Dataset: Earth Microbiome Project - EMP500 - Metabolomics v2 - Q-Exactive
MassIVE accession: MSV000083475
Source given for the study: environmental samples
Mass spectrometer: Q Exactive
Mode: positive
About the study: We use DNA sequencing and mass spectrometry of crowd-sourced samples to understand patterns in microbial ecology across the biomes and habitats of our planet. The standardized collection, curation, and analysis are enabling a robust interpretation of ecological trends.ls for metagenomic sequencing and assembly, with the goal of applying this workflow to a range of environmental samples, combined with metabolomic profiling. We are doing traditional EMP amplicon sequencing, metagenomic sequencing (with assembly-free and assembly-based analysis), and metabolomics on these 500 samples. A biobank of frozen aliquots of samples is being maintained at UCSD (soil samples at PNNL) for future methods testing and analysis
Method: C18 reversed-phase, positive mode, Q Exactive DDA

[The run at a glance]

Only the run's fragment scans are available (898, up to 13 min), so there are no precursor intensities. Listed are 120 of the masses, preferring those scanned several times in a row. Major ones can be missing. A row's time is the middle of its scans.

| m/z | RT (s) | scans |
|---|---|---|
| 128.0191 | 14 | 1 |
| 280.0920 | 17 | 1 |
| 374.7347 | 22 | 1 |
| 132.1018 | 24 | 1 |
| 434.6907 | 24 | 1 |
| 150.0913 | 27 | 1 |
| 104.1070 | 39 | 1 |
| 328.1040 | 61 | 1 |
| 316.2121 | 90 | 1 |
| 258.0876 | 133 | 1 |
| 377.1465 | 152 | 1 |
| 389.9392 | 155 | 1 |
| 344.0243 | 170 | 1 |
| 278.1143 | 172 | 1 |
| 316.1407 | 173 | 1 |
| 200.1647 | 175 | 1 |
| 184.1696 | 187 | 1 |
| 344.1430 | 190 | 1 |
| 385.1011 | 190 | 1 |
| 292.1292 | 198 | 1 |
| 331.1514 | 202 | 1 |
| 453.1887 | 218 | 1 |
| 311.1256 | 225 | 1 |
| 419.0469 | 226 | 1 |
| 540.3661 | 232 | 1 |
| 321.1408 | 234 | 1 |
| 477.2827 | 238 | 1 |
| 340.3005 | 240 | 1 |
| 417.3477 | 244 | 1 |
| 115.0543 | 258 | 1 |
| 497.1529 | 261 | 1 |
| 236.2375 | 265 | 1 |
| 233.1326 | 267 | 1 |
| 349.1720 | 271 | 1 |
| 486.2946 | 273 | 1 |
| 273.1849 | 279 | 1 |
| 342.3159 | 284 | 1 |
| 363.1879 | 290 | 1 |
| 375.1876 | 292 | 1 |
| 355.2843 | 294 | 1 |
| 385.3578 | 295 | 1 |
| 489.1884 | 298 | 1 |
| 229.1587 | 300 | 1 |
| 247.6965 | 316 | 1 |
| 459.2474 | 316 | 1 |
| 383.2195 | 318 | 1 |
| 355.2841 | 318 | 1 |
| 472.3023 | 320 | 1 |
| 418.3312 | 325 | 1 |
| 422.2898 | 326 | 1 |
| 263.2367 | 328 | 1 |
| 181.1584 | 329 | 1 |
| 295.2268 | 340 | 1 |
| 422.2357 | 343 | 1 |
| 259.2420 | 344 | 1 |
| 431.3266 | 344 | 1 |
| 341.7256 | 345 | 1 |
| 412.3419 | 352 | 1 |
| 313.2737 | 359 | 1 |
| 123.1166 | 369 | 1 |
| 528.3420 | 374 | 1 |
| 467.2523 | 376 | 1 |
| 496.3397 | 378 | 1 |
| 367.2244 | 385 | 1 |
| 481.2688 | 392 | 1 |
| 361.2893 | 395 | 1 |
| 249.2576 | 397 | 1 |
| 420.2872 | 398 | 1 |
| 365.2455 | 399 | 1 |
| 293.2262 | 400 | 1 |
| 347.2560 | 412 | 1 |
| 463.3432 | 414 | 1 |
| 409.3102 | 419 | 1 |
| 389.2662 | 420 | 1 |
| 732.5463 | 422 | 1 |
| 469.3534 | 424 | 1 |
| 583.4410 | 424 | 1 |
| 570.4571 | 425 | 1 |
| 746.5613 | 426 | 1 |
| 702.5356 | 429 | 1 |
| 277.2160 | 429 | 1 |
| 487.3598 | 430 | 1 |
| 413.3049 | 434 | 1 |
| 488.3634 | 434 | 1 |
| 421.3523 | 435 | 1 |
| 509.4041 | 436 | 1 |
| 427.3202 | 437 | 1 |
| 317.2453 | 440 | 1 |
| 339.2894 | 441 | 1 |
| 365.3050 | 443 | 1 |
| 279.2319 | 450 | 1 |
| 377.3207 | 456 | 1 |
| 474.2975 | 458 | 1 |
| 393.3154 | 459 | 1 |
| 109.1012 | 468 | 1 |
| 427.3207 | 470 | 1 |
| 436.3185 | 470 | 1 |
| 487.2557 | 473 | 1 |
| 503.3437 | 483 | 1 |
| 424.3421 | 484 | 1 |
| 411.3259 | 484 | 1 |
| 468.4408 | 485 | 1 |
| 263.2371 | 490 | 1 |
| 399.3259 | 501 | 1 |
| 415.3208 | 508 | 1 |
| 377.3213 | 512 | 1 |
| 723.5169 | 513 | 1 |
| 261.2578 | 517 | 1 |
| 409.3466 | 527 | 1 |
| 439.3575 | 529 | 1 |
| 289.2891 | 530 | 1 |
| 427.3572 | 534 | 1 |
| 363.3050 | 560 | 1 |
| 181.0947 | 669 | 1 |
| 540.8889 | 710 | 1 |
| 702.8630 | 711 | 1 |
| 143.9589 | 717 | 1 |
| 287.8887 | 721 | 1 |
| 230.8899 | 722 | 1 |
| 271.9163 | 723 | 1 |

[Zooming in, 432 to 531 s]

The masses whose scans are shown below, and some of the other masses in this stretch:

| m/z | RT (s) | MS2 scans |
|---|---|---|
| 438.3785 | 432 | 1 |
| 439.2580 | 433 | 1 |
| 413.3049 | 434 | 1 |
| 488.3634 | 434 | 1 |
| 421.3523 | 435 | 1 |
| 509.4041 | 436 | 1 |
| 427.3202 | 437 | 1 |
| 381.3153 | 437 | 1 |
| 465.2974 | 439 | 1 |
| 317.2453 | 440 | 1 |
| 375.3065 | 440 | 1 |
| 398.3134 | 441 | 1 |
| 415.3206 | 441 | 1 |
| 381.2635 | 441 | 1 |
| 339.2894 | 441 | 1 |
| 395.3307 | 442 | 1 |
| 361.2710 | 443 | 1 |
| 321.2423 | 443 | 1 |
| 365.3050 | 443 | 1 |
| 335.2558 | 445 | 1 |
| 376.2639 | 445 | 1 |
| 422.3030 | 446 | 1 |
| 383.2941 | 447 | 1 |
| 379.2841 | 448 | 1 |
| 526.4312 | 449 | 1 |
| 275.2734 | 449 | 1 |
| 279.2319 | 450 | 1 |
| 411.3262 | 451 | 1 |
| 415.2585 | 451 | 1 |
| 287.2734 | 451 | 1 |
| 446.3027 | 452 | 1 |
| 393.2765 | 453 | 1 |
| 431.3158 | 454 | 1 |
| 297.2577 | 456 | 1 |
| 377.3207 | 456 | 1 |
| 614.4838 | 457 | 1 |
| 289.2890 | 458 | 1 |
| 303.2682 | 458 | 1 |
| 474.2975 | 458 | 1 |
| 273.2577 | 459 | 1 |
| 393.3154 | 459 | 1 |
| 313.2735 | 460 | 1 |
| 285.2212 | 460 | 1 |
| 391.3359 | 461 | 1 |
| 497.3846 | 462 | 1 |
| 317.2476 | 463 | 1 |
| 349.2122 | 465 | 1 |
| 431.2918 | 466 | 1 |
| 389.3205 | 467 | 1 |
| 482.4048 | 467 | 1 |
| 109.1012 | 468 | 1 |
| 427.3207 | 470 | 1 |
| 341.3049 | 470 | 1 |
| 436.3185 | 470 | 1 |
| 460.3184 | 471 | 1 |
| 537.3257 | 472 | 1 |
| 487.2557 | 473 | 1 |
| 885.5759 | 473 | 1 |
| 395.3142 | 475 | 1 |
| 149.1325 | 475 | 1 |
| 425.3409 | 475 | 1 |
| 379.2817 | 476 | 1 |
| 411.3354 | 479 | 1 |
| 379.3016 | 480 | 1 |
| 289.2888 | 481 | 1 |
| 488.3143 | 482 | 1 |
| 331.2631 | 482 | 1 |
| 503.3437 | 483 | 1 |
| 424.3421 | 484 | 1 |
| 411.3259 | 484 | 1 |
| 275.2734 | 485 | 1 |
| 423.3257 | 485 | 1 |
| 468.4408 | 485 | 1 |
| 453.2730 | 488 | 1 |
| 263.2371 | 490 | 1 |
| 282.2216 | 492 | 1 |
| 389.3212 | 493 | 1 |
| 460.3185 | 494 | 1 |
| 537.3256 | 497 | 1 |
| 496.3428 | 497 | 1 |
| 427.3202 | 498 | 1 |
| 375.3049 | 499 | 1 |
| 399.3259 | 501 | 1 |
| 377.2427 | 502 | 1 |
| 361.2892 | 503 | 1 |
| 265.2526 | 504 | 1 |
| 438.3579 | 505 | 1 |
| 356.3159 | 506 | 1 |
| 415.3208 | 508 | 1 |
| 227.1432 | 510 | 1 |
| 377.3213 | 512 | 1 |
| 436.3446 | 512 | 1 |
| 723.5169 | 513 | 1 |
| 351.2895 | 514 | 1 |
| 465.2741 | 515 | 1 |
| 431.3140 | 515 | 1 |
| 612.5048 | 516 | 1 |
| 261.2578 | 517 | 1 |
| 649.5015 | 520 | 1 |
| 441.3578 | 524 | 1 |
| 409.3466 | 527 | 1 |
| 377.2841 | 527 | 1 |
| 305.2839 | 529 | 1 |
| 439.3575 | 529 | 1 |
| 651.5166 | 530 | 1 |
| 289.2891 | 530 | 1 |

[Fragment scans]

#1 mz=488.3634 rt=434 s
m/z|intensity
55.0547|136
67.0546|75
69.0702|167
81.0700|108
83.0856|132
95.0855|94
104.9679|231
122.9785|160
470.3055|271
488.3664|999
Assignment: Small ions: 95.0855 C7H11+, 83.0856 C6H11+, 81.0700 C6H9+, 69.0702 C5H9+, 67.0546 C5H7+, 55.0547 C4H7+.

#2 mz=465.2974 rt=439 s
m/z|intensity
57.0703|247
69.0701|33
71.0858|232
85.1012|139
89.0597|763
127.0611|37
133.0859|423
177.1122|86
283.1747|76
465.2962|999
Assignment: The ion is C28H42NaO4+. Another ion of the same compound would help confirm this.
Assigned peaks:
- 465.2962: C28H42NaO4+ precursor
- 85.1012: C6H13+
- 71.0858: C5H11+
- 69.0701: C5H9+
- 57.0703: C4H9+

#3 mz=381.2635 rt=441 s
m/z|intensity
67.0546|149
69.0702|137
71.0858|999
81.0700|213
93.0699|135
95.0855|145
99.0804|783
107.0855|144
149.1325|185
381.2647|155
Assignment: The ion is C22H37O5+.
Assigned peaks:
- 381.2647: C22H37O5+ precursor
- 149.1325: C11H17+
- 107.0855: C8H11+
- 99.0804: C6H11O+
- 95.0855: C7H11+
- 93.0699: C7H9+
- 81.0700: C6H9+
- 71.0858: C5H11+
- 69.0702: C5H9+
- 67.0546: C5H7+

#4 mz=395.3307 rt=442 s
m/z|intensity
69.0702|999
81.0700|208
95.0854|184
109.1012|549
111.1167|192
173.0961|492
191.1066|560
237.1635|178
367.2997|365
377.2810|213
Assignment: Tentative composition C28H43O+.
Assigned peaks:
- 367.2997: C26H39O+ (C2H4 lost)
- 237.1635: C18H21+ (C10H22O lost)
- 173.0961: C12H13O+
- 111.1167: C8H15+
- 109.1012: C8H13+
- 95.0854: C7H11+
- 81.0700: C6H9+
- 69.0702: C5H9+

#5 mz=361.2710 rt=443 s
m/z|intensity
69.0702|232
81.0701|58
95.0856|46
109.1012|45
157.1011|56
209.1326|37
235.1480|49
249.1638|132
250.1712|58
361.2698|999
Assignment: The ion is C21H38NaO3+. Another ion of the same compound would help confirm this.
Assigned peaks:
- 361.2698: C21H38NaO3+ precursor
- 157.1011: C12H13+
- 109.1012: C8H13+
- 95.0856: C7H11+
- 81.0701: C6H9+
- 69.0702: C5H9+

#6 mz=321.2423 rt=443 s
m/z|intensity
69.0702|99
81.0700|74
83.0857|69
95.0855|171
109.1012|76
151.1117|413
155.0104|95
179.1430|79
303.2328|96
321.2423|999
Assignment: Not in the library, but it fragments like FA 18:3;O offset by +26.0157 = +C2H2. Likely C20H32O3, observed as [M+H]+. The link is tentative.
Assigned peaks:
- 321.2423: C20H33O3+ precursor
- 303.2328: C20H31O2+ (H2O lost)
- 179.1430: C12H19O+ (C8H14O2 lost)
- 151.1117: C10H15O+ (C10H18O2 lost)
- 109.1012: C8H13+
- 95.0855: C7H11+
- 83.0857: C6H11+
- 81.0700: C6H9+
- 69.0702: C5H9+

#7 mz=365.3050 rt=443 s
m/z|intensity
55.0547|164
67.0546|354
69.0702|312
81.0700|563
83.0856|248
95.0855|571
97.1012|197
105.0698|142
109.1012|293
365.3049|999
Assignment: The ion is C23H41O3+.
Assigned peaks:
- 365.3049: C23H41O3+ precursor
- 109.1012: C8H13+
- 105.0698: C8H9+
- 97.1012: C7H13+
- 95.0855: C7H11+
- 83.0856: C6H11+
- 81.0700: C6H9+
- 69.0702: C5H9+
- 67.0546: C5H7+
- 55.0547: C4H7+

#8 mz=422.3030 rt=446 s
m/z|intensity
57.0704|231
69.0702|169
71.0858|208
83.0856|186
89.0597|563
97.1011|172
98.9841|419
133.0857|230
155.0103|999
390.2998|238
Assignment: Tentative composition C21H45NO5P+.
Assigned peaks:
- 155.0103: C3H8O5P+
- 98.9841: H4O4P+
- 97.1011: C7H13+
- 83.0856: C6H11+
- 71.0858: C5H11+
- 69.0702: C5H9+
- 57.0704: C4H9+

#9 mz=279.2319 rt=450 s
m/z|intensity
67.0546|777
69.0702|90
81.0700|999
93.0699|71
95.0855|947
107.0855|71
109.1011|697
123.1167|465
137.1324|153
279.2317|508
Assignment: The ion is C18H31O2+. Likely class: Fatty Acyls.
Assigned peaks:
- 279.2317: C18H31O2+ precursor
- 137.1324: C10H17+ (C8H14O2 lost)
- 123.1167: C9H15+ (C9H16O2 lost)
- 109.1011: C8H13+ (C10H18O2 lost)
- 107.0855: C8H11+ (C10H20O2 lost)
- 95.0855: C7H11+ (C11H20O2 lost)
- 93.0699: C7H9+ (C11H22O2 lost)
- 81.0700: C6H9+ (C12H22O2 lost)
- 69.0702: C5H9+
- 67.0546: C5H7+

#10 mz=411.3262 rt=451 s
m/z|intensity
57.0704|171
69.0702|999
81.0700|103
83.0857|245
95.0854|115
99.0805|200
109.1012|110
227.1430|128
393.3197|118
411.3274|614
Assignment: The ion is C28H43O2+. Likely class: Steroids and steroid derivatives.
Assigned peaks:
- 411.3274: C28H43O2+ precursor
- 227.1430: C16H19O+ (C12H24O lost)
- 109.1012: C8H13+
- 99.0805: C6H11O+
- 95.0854: C7H11+
- 83.0857: C6H11+
- 81.0700: C6H9+
- 69.0702: C5H9+
- 57.0704: C4H9+

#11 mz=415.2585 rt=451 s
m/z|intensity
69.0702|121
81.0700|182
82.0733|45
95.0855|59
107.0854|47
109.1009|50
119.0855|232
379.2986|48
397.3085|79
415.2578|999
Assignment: Small ions: 119.0855 C9H11+, 109.1009 C8H13+, 107.0854 C8H11+, 95.0855 C7H11+, 81.0700 C6H9+, 69.0702 C5H9+. Candidate ion formulas, none certain: C24H35N2O4+, score 0.27.

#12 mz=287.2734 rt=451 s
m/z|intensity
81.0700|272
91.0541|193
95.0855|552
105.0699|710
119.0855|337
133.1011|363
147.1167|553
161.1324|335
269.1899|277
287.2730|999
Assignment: The ion is C21H35+.
Assigned peaks:
- 287.2730: C21H35+ precursor
- 161.1324: C12H17+ (C9H18 lost)
- 147.1167: C11H15+ (C10H20 lost)
- 133.1011: C10H13+ (C11H22 lost)
- 119.0855: C9H11+ (C12H24 lost)
- 105.0699: C8H9+ (C13H26 lost)
- 95.0855: C7H11+ (C14H24 lost)
- 91.0541: C7H7+ (C14H28 lost)
- 81.0700: C6H9+

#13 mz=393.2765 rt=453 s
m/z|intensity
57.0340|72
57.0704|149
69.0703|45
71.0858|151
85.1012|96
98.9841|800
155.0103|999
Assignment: The ion is C20H42O5P+.
Assigned peaks:
- 155.0103: C3H8O5P+
- 98.9841: H4O4P+
- 85.1012: C6H13+
- 71.0858: C5H11+
- 69.0703: C5H9+
- 57.0704: C4H9+
- 57.0340: C3H5O+
Candidates for C20H41O5P [M+H]+, with the chance of each:
- 0.14 CCCCCCCCCCCCCCCCCOCC1COP(=O)(O)O1
- 0.04 CC(C)CCCCCCCCCCCCCCOCC1COP(=O)(O)O1 (in silico)
- 0.82 none of these

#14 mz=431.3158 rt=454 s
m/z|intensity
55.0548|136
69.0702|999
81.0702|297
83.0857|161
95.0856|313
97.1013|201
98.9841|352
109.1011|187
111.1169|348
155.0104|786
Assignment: The ion is C27H43O4+.
Assigned peaks:
- 111.1169: C8H15+
- 109.1011: C8H13+
- 97.1013: C7H13+
- 95.0856: C7H11+
- 83.0857: C6H11+
- 81.0702: C6H9+
- 69.0702: C5H9+
- 55.0548: C4H7+

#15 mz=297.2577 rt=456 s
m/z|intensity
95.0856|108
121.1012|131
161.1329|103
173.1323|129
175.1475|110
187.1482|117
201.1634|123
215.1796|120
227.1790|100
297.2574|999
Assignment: The ion is C22H33+.
Assigned peaks:
- 297.2574: C22H33+ precursor
- 227.1790: C17H23+ (C5H10 lost)
- 215.1796: C16H23+ (C6H10 lost)
- 201.1634: C15H21+ (C7H12 lost)
- 187.1482: C14H19+ (C8H14 lost)
- 175.1475: C13H19+ (C9H14 lost)
- 173.1323: C13H17+ (C9H16 lost)
- 161.1329: C12H17+ (C10H16 lost)
- 95.0856: C7H11+

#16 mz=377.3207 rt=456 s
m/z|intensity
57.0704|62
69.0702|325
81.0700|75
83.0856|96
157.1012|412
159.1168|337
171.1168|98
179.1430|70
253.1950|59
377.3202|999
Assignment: The ion is C28H41+.
Assigned peaks:
- 377.3202: C28H41+ precursor
- 253.1950: C19H25+ (C9H16 lost)
- 171.1168: C13H15+
- 159.1168: C12H15+
- 157.1012: C12H13+
- 83.0856: C6H11+
- 81.0700: C6H9+
- 69.0702: C5H9+
- 57.0704: C4H9+
Candidates for C28H44O2 [M+H-2H2O]+, with the chance of each:
- 0.06 CC1=C(C=CC2=CCCC3(C)C2CCC3C(C)C=CC(C)C(C)C)CC(O)CC1O
- 0.05 CC(C)C(C)C=CC(C)C1CCC2C3=C(CCC21C)C1(C)CCC(O)CC1(O)C=C3 (in silico)
- 0.89 none of these

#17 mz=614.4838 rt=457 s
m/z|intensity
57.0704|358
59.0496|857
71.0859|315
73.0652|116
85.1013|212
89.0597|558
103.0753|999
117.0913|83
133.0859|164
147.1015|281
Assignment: Tentatively CCCCCCCCCCCCOCCOCCOCCOCCOCCOCCOCCOCCOCCOC or a related isomer (C31H64O10, [M+NH4]+). Likely class: Organooxygen compounds.
Assigned peaks:
- 147.1015: C7H15O3+
- 133.0859: C6H13O3+
- 117.0913: C6H13O2+
- 103.0753: C5H11O2+
- 89.0597: C4H9O2+
- 85.1013: C6H13+
- 73.0652: C4H9O+
- 71.0859: C5H11+
- 59.0496: C3H7O+
- 57.0704: C4H9+

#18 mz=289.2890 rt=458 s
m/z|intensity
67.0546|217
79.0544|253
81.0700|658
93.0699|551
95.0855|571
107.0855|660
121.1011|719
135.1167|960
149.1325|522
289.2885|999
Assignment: The ion is C21H37+.
Assigned peaks:
- 289.2885: C21H37+ precursor
- 149.1325: C11H17+ (C10H20 lost)
- 135.1167: C10H15+ (C11H22 lost)
- 107.0855: C8H11+ (C13H26 lost)
- 95.0855: C7H11+ (C14H26 lost)
- 93.0699: C7H9+ (C14H28 lost)
- 81.0700: C6H9+
- 79.0544: C6H7+
- 67.0546: C5H7+

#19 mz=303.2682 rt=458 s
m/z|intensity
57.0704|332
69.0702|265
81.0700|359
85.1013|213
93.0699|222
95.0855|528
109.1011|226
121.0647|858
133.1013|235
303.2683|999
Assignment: The ion is C21H35O+.
Assigned peaks:
- 303.2683: C21H35O+ precursor
- 133.1013: C10H13+ (C11H22O lost)
- 121.0647: C8H9O+ (C13H26 lost)
- 109.1011: C8H13+ (C13H22O lost)
- 95.0855: C7H11+
- 93.0699: C7H9+
- 85.1013: C6H13+
- 81.0700: C6H9+
- 69.0702: C5H9+
- 57.0704: C4H9+

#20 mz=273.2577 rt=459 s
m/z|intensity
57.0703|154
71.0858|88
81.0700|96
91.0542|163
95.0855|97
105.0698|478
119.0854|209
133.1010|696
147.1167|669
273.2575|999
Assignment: The ion is C20H33+.
Assigned peaks:
- 273.2575: C20H33+ precursor
- 147.1167: C11H15+ (C9H18 lost)
- 133.1010: C10H13+ (C10H20 lost)
- 119.0854: C9H11+ (C11H22 lost)
- 105.0698: C8H9+ (C12H24 lost)
- 95.0855: C7H11+ (C13H22 lost)
- 91.0542: C7H7+ (C13H26 lost)
- 81.0700: C6H9+ (C14H24 lost)
- 71.0858: C5H11+
- 57.0703: C4H9+

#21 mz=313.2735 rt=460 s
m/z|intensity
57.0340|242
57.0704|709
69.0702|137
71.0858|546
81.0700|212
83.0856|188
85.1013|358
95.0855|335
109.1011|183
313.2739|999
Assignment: The ion is C19H37O3+. Likely class: Glycerolipids.
Assigned peaks:
- 313.2739: C19H37O3+ precursor
- 109.1011: C8H13+
- 95.0855: C7H11+
- 85.1013: C6H13+
- 83.0856: C6H11+
- 81.0700: C6H9+
- 71.0858: C5H11+
- 69.0702: C5H9+
- 57.0704: C4H9+
- 57.0340: C3H5O+

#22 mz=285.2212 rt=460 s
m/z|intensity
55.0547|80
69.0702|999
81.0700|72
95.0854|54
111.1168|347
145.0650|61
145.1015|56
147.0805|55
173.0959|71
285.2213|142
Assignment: The ion is C20H29O+.
Assigned peaks:
- 285.2213: C20H29O+ precursor
- 173.0959: C12H13O+ (C8H16 lost)
- 147.0805: C10H11O+ (C10H18 lost)
- 145.1015: C11H13+ (C9H16O lost)
- 145.0650: C10H9O+ (C10H20 lost)
- 111.1168: C8H15+ (C12H14O lost)
- 95.0854: C7H11+ (C13H18O lost)
- 81.0700: C6H9+
- 69.0702: C5H9+
- 55.0547: C4H7+

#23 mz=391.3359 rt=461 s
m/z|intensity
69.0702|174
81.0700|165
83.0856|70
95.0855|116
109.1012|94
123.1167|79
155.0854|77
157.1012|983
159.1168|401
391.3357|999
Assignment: The ion is C29H43+. Another ion of the same compound would help confirm this.
Assigned peaks:
- 391.3357: C29H43+ precursor
- 159.1168: C12H15+
- 157.1012: C12H13+
- 155.0854: C12H11+
- 123.1167: C9H15+
- 109.1012: C8H13+
- 95.0855: C7H11+
- 83.0856: C6H11+
- 81.0700: C6H9+
- 69.0702: C5H9+

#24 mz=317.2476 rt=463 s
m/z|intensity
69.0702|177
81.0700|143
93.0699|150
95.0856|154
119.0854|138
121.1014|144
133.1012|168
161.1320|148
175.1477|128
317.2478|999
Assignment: The ion is C21H33O2+.
Assigned peaks:
- 317.2478: C21H33O2+ precursor
- 175.1477: C13H19+ (C8H14O2 lost)
- 161.1320: C12H17+ (C9H16O2 lost)
- 133.1012: C10H13+ (C11H20O2 lost)
- 119.0854: C9H11+ (C12H22O2 lost)
- 95.0856: C7H11+
- 93.0699: C7H9+
- 81.0700: C6H9+
- 69.0702: C5H9+
Candidates for C21H32O2 [M+H]+, with the chance of each:
- 0.12 pregnenolone, CC(=O)C1CCC2C3CC=C4CC(O)CCC4(C)C3CCC12C
- 0.88 none of these

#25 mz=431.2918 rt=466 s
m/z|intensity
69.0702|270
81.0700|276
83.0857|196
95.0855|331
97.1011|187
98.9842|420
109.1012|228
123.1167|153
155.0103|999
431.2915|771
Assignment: Tentative composition C28H40NaO2+. Another ion of the same compound would help confirm this.
Assigned peaks:
- 431.2915: C28H40NaO2+ precursor
- 123.1167: C9H15+
- 109.1012: C8H13+
- 97.1011: C7H13+
- 95.0855: C7H11+
- 83.0857: C6H11+
- 81.0700: C6H9+
- 69.0702: C5H9+

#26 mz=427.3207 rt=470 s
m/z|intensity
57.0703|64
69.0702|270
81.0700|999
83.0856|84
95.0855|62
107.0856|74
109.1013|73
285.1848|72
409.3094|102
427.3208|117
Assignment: The ion is C28H43O3+. Likely class: Steroids and steroid derivatives.
Assigned peaks:
- 427.3208: C28H43O3+ precursor
- 409.3094: C28H41O2+ (H2O lost)
- 285.1848: C19H25O2+ (C9H18O lost)
- 109.1013: C8H13+
- 107.0856: C8H11+
- 95.0855: C7H11+
- 83.0856: C6H11+
- 81.0700: C6H9+
- 69.0702: C5H9+
- 57.0703: C4H9+
Candidates for C28H42O3 [M+H]+, with the chance of each:
- 0.16 5,8-Epidioxyergosta-6,9(11),22-trien-3-ol, CC(C)C(C)C=CC(C)C1CCC2C34C=CC5(CC(O)CCC5(C)C3=CCC12C)OO4
- 0.84 none of these

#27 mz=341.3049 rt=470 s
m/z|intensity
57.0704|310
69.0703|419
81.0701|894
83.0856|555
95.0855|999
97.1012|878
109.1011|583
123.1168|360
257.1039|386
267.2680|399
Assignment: The ion is C21H41O3+.
Assigned peaks:
- 267.2680: C18H35O+ (C3H6O2 lost)
- 123.1168: C9H15+
- 109.1011: C8H13+
- 97.1012: C7H13+
- 95.0855: C7H11+
- 83.0856: C6H11+
- 81.0701: C6H9+
- 69.0703: C5H9+
- 57.0704: C4H9+

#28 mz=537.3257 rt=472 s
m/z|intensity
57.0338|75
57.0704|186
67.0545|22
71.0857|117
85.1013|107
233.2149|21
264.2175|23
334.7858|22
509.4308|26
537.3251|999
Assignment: Small ions: 85.1013 C6H13+, 71.0857 C5H11+, 67.0545 C5H7+, 57.0704 C4H9+, 57.0338 C3H5O+.

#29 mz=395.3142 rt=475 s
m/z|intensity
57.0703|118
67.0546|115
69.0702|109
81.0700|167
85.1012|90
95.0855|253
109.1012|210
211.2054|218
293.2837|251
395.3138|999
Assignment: Level 4: C24H43O4+.
Assigned peaks:
- 395.3138: C24H43O4+ precursor
- 293.2837: C20H37O+ (C4H6O3 lost)
- 211.2054: C14H27O+ (C10H16O3 lost)
- 109.1012: C8H13+
- 95.0855: C7H11+
- 85.1012: C6H13+
- 81.0700: C6H9+
- 69.0702: C5H9+
- 67.0546: C5H7+
- 57.0703: C4H9+

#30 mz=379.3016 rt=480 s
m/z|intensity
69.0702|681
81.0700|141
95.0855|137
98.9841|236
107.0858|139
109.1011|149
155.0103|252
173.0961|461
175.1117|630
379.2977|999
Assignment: Small ions: 109.1011 C8H13+, 107.0858 C8H11+, 95.0855 C7H11+, 81.0700 C6H9+, 69.0702 C5H9+.

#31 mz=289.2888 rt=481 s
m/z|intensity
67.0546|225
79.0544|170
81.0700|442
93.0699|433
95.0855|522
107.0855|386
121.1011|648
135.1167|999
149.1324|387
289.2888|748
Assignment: The ion is C21H37+.
Assigned peaks:
- 289.2888: C21H37+ precursor
- 149.1324: C11H17+ (C10H20 lost)
- 135.1167: C10H15+ (C11H22 lost)
- 107.0855: C8H11+ (C13H26 lost)
- 95.0855: C7H11+ (C14H26 lost)
- 93.0699: C7H9+ (C14H28 lost)
- 81.0700: C6H9+
- 79.0544: C6H7+
- 67.0546: C5H7+

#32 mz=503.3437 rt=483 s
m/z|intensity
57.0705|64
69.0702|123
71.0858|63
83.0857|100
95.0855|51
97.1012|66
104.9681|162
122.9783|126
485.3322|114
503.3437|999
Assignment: Neutral losses: H2O to 485.3322. Small ions: 97.1012 C7H13+, 95.0855 C7H11+, 83.0857 C6H11+, 71.0858 C5H11+, 69.0702 C5H9+.

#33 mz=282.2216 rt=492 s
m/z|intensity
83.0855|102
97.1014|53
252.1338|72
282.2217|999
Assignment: The ion is C20H28N+.
Assigned peaks:
- 282.2217: C20H28N+ precursor
- 97.1014: C7H13+ (C13H15N lost)
- 83.0855: C6H11+ (C14H17N lost)

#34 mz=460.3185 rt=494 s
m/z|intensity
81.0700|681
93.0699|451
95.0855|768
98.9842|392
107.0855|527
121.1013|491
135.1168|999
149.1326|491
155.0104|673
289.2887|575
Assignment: The ion is C29H43NNaO2+. Another ion of the same compound would help confirm this.
Assigned peaks:
- 289.2887: C21H37+ (C8H6NNaO2 lost)
- 149.1326: C11H17+
- 135.1168: C10H15+
- 107.0855: C8H11+
- 95.0855: C7H11+
- 93.0699: C7H9+
- 81.0700: C6H9+

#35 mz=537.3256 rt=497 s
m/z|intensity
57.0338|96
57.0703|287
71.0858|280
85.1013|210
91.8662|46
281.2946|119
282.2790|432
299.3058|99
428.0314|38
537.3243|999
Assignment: Small ions: 85.1013 C6H13+, 71.0858 C5H11+, 57.0703 C4H9+, 57.0338 C3H5O+.

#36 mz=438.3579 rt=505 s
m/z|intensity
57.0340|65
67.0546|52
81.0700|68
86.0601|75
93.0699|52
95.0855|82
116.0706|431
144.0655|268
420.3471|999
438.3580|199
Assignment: The ion is C26H48NO4+.
Assigned peaks:
- 438.3580: C26H48NO4+ precursor
- 420.3471: C26H46NO3+ (H2O lost)
- 144.0655: C6H10NO3+
- 116.0706: C5H10NO2+
- 95.0855: C7H11+
- 93.0699: C7H9+
- 86.0601: C4H8NO+
- 81.0700: C6H9+
- 67.0546: C5H7+
- 57.0340: C3H5O+

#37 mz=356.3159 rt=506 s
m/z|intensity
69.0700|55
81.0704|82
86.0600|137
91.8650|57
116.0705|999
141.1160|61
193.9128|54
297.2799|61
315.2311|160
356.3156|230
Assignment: The ion is C21H42NO3+.
Assigned peaks:
- 356.3156: C21H42NO3+ precursor
- 116.0705: C5H10NO2+
- 86.0600: C4H8NO+
- 81.0704: C6H9+
- 69.0700: C5H9+

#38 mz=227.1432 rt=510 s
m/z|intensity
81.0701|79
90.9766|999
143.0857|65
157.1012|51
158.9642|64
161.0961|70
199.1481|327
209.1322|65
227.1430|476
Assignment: The ion is C16H19O+. Much of the strong signal is not assigned to this ion.

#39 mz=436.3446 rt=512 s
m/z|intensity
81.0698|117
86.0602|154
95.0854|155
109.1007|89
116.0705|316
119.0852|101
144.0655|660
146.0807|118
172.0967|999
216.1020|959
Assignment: Small ions: 172.0967 C8H14NO3+, 146.0807 C6H12NO3+, 144.0655 C6H10NO3+, 119.0852 C9H11+, 116.0705 C5H10NO2+, 109.1007 C8H13+, 95.0854 C7H11+, 86.0602 C4H8NO+, 81.0698 C6H9+. Candidate ion formulas, none certain: C23H50NO4S+, score 0.09.

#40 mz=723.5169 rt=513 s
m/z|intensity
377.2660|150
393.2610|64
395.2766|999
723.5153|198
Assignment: Tentative composition C43H72NaO7+.
Assigned peaks:
- 723.5153: C43H72NaO7+ precursor
- 395.2766: C21H40NaO5+
- 393.2610: C21H38NaO5+
- 377.2660: C21H38NaO4+

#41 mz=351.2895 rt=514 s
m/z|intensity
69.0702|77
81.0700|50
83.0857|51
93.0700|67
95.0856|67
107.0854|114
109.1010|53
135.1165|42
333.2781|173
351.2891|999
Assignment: The ion is C22H39O3+.
Assigned peaks:
- 351.2891: C22H39O3+ precursor
- 333.2781: C22H37O2+ (H2O lost)
- 135.1165: C10H15+
- 109.1010: C8H13+
- 107.0854: C8H11+
- 95.0856: C7H11+
- 93.0700: C7H9+
- 83.0857: C6H11+
- 81.0700: C6H9+
- 69.0702: C5H9+

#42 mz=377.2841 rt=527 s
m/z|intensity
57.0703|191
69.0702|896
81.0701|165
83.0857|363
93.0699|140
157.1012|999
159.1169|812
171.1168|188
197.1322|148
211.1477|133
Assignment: Tentative composition C27H37O+. Another ion of the same compound would help confirm this.
Assigned peaks:
- 211.1477: C16H19+ (C11H18O lost)
- 197.1322: C15H17+ (C12H20O lost)
- 171.1168: C13H15+
- 159.1169: C12H15+
- 157.1012: C12H13+
- 93.0699: C7H9+
- 83.0857: C6H11+
- 81.0701: C6H9+
- 69.0702: C5H9+
- 57.0703: C4H9+

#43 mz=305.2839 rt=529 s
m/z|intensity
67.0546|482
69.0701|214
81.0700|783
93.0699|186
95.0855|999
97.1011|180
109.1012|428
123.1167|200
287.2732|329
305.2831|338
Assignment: The ion is C21H37O+.
Assigned peaks:
- 305.2831: C21H37O+ precursor
- 287.2732: C21H35+ (H2O lost)
- 123.1167: C9H15+ (C12H22O lost)
- 109.1012: C8H13+ (C13H24O lost)
- 97.1011: C7H13+
- 95.0855: C7H11+
- 93.0699: C7H9+
- 81.0700: C6H9+
- 69.0701: C5H9+
- 67.0546: C5H7+

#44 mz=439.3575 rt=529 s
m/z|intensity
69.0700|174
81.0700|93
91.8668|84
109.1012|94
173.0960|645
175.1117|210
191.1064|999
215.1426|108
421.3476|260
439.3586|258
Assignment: The ion is C30H47O2+. Likely class: Steroids and steroid derivatives.
Assigned peaks:
- 439.3586: C30H47O2+ precursor
- 421.3476: C30H45O+ (H2O lost)
- 215.1426: C15H19O+
- 191.1064: C12H15O2+
- 175.1117: C12H15O+
- 173.0960: C12H13O+
- 109.1012: C8H13+
- 81.0700: C6H9+
- 69.0700: C5H9+
Candidates for C30H46O2 [M+H]+, with the chance of each:
- 0.05 CC(C)CCCC(C)C1CCC2(C)C3=C(C=CC12C)C1(C)CCC(O)C(C)(C)C1=CC3=O
- 0.05 CC(CCCC(C)C1CCC2C3=C(CCC21C)C1(C)CCC(O)CC1=CC3=O)C1CC1C (in silico)
- 0.90 none of these

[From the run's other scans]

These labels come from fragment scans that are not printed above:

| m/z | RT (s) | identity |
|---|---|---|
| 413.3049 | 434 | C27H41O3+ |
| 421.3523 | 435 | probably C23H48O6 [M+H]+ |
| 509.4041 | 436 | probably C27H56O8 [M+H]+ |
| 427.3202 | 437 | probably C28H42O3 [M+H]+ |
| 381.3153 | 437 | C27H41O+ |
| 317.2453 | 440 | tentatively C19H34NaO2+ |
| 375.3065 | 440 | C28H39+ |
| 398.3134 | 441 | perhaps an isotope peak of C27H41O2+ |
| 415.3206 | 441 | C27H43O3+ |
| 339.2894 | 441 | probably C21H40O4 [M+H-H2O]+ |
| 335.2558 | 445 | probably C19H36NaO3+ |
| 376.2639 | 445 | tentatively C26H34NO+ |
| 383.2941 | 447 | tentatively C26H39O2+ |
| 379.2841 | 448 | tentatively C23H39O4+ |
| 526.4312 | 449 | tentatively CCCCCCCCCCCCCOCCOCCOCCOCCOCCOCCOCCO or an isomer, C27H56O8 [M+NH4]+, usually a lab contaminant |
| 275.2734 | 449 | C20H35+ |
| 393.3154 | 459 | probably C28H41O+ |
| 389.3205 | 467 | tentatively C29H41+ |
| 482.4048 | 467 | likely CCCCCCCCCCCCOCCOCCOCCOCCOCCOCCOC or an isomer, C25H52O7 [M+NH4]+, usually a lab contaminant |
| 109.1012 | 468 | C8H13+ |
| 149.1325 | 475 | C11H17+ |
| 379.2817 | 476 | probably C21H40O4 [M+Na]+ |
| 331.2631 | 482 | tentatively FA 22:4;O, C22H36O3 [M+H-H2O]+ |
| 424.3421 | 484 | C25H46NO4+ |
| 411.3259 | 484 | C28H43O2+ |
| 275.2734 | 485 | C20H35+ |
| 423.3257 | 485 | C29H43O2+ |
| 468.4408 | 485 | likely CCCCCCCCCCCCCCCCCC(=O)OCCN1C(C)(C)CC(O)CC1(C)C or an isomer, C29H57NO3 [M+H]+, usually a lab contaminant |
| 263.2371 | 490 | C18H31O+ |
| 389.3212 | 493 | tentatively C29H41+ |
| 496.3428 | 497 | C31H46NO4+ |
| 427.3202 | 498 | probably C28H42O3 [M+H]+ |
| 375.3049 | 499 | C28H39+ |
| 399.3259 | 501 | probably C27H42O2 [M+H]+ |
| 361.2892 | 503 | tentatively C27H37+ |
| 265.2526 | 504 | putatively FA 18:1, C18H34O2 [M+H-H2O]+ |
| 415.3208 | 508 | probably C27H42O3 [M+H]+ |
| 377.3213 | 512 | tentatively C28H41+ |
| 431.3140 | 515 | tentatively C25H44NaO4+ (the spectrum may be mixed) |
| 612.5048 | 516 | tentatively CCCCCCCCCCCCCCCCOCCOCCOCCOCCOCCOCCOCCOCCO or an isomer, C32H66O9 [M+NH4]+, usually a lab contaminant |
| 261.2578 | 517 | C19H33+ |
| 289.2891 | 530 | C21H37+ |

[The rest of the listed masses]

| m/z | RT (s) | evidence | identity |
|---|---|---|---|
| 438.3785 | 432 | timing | probably [M+NH4]+ of the molecule that gives 421.3523 (C23H48O6) |
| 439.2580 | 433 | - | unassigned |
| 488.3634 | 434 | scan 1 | unassigned |
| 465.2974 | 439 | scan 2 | probably C28H42NaO4+ |
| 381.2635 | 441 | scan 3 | C22H37O5+ |
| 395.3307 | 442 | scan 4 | tentatively C28H43O+ |
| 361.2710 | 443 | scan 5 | probably C21H38NaO3+ |
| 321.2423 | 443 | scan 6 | probably C20H32O3 [M+H]+ |
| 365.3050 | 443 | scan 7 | C23H41O3+ |
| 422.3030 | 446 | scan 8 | tentatively C21H45NO5P+ |
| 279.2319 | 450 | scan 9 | C18H31O2+ |
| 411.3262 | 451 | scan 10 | C28H43O2+ |
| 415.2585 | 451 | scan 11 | unassigned |
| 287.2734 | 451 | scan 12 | C21H35+ |
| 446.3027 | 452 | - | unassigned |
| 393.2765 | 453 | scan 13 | C20H42O5P+ |
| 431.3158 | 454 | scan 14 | C27H43O4+ |
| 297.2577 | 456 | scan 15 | C22H33+ |
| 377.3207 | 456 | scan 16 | C28H41+ |
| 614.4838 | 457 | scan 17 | tentatively CCCCCCCCCCCCOCCOCCOCCOCCOCCOCCOCCOCCOCCOC or an isomer, C31H64O10 [M+NH4]+, usually a lab contaminant |
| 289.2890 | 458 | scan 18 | C21H37+ |
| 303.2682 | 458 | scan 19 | C21H35O+ |
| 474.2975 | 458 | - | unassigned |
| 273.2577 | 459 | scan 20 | C20H33+ |
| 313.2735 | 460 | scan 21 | C19H37O3+ |
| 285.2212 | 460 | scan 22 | C20H29O+ |
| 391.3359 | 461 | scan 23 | probably C29H43+ |
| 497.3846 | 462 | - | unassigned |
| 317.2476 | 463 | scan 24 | C21H33O2+ |
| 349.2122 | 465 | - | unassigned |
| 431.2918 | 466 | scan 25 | tentatively C28H40NaO2+ |
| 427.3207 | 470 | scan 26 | C28H43O3+ |
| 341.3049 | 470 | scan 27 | C21H41O3+ |
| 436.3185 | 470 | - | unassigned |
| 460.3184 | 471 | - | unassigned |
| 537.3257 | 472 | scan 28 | unassigned |
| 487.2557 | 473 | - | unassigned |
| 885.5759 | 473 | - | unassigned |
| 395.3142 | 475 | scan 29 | C24H43O4+ |
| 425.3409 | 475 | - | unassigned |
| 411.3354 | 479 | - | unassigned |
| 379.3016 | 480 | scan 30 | unassigned |
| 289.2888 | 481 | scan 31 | C21H37+ |
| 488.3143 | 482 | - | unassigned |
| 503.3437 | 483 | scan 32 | unassigned |
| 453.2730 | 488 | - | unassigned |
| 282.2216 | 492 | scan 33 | C20H28N+ |
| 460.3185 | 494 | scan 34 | probably C29H43NNaO2+ |
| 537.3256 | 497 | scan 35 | unassigned |
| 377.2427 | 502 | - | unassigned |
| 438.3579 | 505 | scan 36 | C26H48NO4+ |
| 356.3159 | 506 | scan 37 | C21H42NO3+ |
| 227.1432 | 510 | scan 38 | probably C16H19O+ (the spectrum may be mixed) |
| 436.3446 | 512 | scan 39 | unassigned |
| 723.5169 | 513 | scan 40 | tentatively C43H72NaO7+ |
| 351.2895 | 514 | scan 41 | C22H39O3+ |
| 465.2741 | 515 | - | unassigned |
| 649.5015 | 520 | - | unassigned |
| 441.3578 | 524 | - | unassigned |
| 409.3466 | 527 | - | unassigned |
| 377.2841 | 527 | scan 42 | tentatively C27H37O+ |
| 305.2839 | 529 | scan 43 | C21H37O+ |
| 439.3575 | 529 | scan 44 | C30H47O2+ |
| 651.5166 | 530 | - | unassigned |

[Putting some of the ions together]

- At 435 s, 2 masses probably come from one molecule, C23H48O6: 421.3523 [M+H]+ and 438.3785 [M+NH4]+.